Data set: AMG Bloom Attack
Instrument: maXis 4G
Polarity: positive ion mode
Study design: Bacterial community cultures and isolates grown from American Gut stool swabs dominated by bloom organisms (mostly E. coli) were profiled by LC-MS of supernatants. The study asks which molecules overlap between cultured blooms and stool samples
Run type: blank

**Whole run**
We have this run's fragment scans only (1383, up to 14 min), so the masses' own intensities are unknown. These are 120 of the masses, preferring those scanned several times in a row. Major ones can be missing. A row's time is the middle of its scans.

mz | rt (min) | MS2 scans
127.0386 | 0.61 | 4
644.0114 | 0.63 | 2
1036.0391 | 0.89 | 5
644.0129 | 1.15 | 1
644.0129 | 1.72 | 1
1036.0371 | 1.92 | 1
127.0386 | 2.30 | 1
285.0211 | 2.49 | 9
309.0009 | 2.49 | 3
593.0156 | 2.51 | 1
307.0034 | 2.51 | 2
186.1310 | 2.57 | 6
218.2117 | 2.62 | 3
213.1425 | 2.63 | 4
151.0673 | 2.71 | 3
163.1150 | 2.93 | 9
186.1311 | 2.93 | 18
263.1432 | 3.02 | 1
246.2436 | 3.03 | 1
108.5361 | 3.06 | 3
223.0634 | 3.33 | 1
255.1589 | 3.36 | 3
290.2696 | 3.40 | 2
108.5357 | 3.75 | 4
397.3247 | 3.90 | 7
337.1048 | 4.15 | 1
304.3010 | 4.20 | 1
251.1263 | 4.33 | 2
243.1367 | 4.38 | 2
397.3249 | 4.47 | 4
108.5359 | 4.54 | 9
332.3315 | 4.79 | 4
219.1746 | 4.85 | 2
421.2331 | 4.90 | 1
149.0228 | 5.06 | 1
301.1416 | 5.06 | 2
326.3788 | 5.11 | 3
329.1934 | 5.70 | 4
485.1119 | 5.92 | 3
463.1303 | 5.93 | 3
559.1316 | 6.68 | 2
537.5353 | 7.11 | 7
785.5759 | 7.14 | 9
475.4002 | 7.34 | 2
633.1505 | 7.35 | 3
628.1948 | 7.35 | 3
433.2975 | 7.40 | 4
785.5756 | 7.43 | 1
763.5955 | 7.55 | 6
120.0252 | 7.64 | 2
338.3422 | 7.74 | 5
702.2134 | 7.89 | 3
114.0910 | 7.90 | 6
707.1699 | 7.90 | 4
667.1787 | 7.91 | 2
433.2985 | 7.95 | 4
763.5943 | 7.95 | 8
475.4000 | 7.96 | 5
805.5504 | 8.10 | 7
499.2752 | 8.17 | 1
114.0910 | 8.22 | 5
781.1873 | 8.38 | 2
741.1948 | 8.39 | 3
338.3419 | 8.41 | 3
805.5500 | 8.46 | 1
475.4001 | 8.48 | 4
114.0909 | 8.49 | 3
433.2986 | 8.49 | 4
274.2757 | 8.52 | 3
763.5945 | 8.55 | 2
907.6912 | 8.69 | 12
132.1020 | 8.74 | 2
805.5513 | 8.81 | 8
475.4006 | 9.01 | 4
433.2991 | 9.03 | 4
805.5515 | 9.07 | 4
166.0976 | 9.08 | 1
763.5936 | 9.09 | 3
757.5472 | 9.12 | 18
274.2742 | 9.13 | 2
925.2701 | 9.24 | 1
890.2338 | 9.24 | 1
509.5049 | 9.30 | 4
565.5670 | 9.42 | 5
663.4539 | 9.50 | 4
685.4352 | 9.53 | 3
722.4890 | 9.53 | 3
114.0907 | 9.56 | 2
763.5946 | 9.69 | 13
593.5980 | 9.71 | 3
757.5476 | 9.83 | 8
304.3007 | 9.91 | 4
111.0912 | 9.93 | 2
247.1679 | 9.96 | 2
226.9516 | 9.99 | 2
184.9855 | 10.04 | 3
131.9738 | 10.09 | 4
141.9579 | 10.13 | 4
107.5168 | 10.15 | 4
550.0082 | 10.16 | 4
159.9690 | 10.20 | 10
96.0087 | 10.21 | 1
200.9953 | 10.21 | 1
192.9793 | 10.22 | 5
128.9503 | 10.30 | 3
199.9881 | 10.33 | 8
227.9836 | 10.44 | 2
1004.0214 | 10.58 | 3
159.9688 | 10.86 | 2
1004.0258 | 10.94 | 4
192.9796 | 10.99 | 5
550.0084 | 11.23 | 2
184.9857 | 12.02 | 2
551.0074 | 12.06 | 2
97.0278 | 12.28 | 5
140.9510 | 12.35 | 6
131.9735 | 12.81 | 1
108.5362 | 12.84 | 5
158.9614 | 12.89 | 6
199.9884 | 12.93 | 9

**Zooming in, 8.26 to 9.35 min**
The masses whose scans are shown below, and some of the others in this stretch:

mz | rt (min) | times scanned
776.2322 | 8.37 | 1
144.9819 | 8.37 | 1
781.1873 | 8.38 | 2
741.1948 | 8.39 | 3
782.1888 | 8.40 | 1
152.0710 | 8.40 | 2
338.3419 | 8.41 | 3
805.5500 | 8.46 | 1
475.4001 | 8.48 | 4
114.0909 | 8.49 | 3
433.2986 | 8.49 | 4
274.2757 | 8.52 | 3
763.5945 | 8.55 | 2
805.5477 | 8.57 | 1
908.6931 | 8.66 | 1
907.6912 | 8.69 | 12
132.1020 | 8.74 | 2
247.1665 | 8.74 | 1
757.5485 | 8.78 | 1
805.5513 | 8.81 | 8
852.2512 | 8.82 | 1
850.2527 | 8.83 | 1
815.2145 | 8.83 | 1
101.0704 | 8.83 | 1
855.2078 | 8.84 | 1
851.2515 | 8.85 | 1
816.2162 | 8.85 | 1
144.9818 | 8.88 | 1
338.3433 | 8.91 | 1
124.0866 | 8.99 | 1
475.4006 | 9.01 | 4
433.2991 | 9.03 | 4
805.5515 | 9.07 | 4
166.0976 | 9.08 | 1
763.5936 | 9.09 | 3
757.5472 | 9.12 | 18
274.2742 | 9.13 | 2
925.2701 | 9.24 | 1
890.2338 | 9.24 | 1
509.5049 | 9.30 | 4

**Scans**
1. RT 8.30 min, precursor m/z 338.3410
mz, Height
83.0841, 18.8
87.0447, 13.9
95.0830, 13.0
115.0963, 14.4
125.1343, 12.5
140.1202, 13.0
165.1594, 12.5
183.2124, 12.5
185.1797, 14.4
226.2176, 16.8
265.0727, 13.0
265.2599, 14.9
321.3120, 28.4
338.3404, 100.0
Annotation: Ion formula probably C22H44NO+.

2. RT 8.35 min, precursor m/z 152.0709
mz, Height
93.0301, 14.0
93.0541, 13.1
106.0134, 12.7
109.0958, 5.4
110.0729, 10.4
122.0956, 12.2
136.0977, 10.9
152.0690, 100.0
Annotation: Ion formula probably C8H10NO2+.

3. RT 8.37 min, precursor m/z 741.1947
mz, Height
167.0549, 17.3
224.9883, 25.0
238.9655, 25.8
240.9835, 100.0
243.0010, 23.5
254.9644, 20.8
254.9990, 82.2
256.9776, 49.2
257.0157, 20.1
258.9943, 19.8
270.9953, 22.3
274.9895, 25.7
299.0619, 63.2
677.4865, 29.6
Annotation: Reads as siloxane background ion. This scan alone may not settle the call.

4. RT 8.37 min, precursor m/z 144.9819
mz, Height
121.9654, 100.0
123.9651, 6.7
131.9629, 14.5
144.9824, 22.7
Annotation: Reads as inorganic or metal-containing ion.

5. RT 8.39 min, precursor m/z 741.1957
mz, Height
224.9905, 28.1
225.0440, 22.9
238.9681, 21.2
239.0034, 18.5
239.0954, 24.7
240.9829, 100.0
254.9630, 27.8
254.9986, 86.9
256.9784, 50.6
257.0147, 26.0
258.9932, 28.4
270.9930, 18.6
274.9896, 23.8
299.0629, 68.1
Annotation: Reads as siloxane background ion. This scan alone may not settle the call.

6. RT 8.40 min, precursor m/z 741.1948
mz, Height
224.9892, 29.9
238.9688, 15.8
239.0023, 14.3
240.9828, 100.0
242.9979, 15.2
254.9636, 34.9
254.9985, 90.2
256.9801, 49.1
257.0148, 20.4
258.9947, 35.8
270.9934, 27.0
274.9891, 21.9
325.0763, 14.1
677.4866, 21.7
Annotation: Reads as siloxane background ion. This scan alone may not settle the call.

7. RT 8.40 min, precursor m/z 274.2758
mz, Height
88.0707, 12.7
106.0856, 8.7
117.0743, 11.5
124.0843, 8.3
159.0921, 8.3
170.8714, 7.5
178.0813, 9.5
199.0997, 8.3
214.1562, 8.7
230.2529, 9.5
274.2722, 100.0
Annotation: Ion formula probably C16H36NO2+. This scan alone may not settle the call.

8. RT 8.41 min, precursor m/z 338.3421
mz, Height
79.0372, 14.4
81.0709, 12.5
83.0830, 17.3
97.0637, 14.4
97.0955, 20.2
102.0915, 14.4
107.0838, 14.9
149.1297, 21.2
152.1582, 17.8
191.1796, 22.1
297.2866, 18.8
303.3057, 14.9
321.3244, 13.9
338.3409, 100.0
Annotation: Composition C22H44NO+; not identified further. This scan alone may not settle the call.

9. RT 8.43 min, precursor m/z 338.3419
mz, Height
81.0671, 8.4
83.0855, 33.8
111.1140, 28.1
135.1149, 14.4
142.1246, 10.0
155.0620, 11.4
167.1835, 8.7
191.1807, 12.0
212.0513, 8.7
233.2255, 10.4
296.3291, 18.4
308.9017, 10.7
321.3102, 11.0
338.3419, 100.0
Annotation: A weak lead: FA 22:1 amide, C22H43NO, [M+H]+.

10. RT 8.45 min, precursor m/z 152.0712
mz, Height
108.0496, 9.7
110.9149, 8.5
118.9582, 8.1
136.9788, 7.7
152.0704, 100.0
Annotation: Ion formula probably C8H10NO2+.

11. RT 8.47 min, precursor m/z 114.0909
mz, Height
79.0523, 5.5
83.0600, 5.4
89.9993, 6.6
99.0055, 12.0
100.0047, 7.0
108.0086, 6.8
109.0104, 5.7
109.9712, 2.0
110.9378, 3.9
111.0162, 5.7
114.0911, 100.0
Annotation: Composition C6H12NO+; not identified further. This scan alone may not settle the call.

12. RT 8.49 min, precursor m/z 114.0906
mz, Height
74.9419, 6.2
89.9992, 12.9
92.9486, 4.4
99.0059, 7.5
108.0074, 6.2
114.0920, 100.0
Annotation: Ion formula probably C6H12NO+. This scan alone may not settle the call.

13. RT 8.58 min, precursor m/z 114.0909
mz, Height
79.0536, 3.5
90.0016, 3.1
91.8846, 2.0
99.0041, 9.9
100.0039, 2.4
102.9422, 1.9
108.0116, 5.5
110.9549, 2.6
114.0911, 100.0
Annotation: Ion formula probably C6H12NO+.

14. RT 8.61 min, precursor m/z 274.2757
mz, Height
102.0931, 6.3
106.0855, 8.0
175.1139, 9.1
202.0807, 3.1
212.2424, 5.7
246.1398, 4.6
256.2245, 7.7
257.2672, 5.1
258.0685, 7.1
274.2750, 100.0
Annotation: Ion formula probably C16H36NO2+.

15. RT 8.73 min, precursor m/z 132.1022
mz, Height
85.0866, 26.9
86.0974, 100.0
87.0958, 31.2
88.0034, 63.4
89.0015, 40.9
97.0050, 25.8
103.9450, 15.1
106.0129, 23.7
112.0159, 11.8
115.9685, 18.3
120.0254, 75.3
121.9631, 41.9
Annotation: Ion C6H14NO2+, likely [M+H]+ of C6H13NO2; structure open. Some main peaks are unassigned, so the spectrum may be mixed.

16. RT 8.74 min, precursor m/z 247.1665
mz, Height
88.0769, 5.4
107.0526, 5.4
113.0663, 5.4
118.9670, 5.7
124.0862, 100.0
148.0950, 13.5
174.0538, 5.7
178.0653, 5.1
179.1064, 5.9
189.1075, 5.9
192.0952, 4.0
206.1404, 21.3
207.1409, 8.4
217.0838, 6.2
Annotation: Composition C12H19N6+; not identified further. This scan alone may not settle the call.
Peaks:
124.0862 C6H10N3+
206.1404 C10H16N5+ loss of C2H3N

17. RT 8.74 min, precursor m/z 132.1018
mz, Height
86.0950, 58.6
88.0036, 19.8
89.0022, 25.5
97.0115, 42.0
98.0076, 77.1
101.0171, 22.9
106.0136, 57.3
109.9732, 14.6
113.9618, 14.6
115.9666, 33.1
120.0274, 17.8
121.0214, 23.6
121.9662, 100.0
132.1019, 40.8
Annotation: Ion C6H14NO2+, likely [M+H]+ of C6H13NO2; structure open. Some main peaks are unassigned, so the spectrum may be mixed.

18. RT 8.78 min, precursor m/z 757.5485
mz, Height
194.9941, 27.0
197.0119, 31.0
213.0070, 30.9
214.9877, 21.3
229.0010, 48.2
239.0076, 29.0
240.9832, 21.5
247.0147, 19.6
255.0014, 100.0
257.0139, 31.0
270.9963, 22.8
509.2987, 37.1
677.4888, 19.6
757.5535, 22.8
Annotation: Unknown.

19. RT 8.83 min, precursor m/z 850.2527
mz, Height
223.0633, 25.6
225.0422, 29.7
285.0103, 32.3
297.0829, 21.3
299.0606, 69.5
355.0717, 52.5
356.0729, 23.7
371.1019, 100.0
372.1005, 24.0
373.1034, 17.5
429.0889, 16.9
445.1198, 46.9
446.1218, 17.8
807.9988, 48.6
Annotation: Reads as siloxane background ion.

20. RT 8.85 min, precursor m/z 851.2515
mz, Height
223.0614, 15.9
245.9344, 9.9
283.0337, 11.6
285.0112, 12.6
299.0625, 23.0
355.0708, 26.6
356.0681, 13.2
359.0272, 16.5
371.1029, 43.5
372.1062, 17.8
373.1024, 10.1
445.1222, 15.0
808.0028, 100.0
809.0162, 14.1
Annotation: Reads as siloxane background ion.

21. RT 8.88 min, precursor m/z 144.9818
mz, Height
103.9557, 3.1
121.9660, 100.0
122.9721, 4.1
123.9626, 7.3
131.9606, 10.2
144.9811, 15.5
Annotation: Reads as inorganic or metal-containing ion.

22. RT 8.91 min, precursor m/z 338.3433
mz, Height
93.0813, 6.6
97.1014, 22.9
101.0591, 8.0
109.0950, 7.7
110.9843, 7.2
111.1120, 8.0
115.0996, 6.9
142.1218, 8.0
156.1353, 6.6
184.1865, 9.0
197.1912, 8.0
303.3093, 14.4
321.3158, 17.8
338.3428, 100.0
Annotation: Ion formula probably C22H44NO+.

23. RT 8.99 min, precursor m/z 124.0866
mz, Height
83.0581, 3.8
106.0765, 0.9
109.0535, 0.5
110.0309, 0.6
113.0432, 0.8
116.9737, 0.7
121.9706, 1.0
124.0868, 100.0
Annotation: Ion formula probably C6H10N3+. This scan alone may not settle the call.

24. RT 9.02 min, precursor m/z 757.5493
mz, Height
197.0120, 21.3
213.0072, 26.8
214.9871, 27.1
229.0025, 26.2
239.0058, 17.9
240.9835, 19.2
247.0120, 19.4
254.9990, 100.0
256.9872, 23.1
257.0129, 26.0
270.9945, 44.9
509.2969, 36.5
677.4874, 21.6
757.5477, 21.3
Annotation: Candidate ion formulas, none certain: C41H78N2O8P+, score 0.09.

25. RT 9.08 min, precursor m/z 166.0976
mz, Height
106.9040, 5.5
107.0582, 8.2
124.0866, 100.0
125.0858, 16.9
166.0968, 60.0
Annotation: Ion C8H12N3O+, likely [M+H]+ of C8H11N3O; structure open.
Structure candidates for C8H11N3O [M+H]+, most likely first:
CC(=O)Nc1nc(N)ccc1C (in silico): 0.10
CC(=O)Nc1cc(C)cc(N)n1 (in silico): 0.04
CC(=O)Nc1ccc(C)c(N)n1 (in silico): 0.04
not listed: 0.82
Peaks:
124.0866 C6H10N3+ loss of C2H2O
166.0968 C8H12N3O+ precursor

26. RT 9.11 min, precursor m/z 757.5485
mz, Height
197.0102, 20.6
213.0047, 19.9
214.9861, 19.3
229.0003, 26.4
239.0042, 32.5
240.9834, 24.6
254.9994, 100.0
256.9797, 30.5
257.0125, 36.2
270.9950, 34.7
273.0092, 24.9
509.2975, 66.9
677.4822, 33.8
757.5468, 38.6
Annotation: Candidate ion formulas, none certain: C41H78N2O8P+, score 0.10.

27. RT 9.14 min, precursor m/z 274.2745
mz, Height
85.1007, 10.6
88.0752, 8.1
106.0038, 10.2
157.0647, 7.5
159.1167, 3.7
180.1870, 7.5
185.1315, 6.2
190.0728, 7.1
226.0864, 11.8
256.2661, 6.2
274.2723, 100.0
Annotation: Ion formula probably C16H36NO2+.

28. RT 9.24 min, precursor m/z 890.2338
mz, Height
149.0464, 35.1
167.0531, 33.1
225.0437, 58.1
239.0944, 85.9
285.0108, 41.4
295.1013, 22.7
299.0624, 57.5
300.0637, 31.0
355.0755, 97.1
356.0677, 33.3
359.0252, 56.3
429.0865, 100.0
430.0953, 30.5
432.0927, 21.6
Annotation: Reads as siloxane background ion.

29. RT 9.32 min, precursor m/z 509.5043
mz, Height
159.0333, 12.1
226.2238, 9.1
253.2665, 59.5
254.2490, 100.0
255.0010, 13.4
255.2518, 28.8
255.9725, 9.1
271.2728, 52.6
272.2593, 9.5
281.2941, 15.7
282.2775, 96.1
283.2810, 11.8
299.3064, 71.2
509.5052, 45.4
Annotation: [M+H]+ of C32H64N2O2; probably N-[2-(tetradecanoylamino)ethyl]hexadecanamide, CCCCCCCCCCCCCCCC(=O)NCCNC(=O)CCCCCCCCCCCCC or a near isomer. Class: Fatty Acyls.
Peaks:
254.2490 C16H32NO+
271.2728 C16H35N2O+
272.2593 C16H34NO2+
281.2941 C18H37N2+
282.2775 C18H36NO+
299.3064 C18H39N2O+
509.5052 C32H65N2O2+ precursor

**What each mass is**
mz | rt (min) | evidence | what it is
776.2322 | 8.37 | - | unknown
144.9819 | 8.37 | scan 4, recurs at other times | probably an inorganic or metal-containing ion (perhaps background, or a peak's tail)
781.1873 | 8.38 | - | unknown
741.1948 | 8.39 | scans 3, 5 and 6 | probably a siloxane background ion
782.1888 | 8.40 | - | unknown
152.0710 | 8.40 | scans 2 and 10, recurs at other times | tentatively C8H10NO2+ (perhaps background, or a peak's tail)
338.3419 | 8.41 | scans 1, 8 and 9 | tentatively FA 22:1 amide, C22H43NO [M+H]+
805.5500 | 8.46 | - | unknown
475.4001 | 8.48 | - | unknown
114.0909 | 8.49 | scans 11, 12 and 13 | probably C6H12NO+
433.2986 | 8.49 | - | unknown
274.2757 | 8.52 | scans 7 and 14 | tentatively C16H36NO2+
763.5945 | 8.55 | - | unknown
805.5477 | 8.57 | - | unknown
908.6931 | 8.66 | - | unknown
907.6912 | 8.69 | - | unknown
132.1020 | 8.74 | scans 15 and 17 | probably C6H13NO2 [M+H]+ (the spectrum may be mixed)
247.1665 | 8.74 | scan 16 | probably C12H19N6+
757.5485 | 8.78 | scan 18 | unknown
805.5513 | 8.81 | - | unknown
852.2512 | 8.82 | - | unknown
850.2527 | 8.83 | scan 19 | probably a siloxane background ion
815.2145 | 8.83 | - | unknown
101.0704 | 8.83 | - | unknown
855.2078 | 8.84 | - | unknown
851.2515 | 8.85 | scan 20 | probably a siloxane background ion
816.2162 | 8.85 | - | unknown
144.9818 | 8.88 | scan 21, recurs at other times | probably an inorganic or metal-containing ion (perhaps background, or a peak's tail)
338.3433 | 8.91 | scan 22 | tentatively C22H44NO+
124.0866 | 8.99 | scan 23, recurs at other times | tentatively C6H10N3+ (perhaps background, or a peak's tail)
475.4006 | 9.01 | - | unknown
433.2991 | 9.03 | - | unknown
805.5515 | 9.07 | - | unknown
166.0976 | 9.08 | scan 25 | probably C8H11N3O [M+H]+
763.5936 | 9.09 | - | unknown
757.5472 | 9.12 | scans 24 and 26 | unknown
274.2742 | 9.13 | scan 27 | tentatively C16H36NO2+
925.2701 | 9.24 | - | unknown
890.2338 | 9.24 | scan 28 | probably a siloxane background ion
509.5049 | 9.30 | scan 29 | likely N-[2-(tetradecanoylamino)ethyl]hexadecanamide or an isomer, C32H64N2O2 [M+H]+, usually a lab contaminant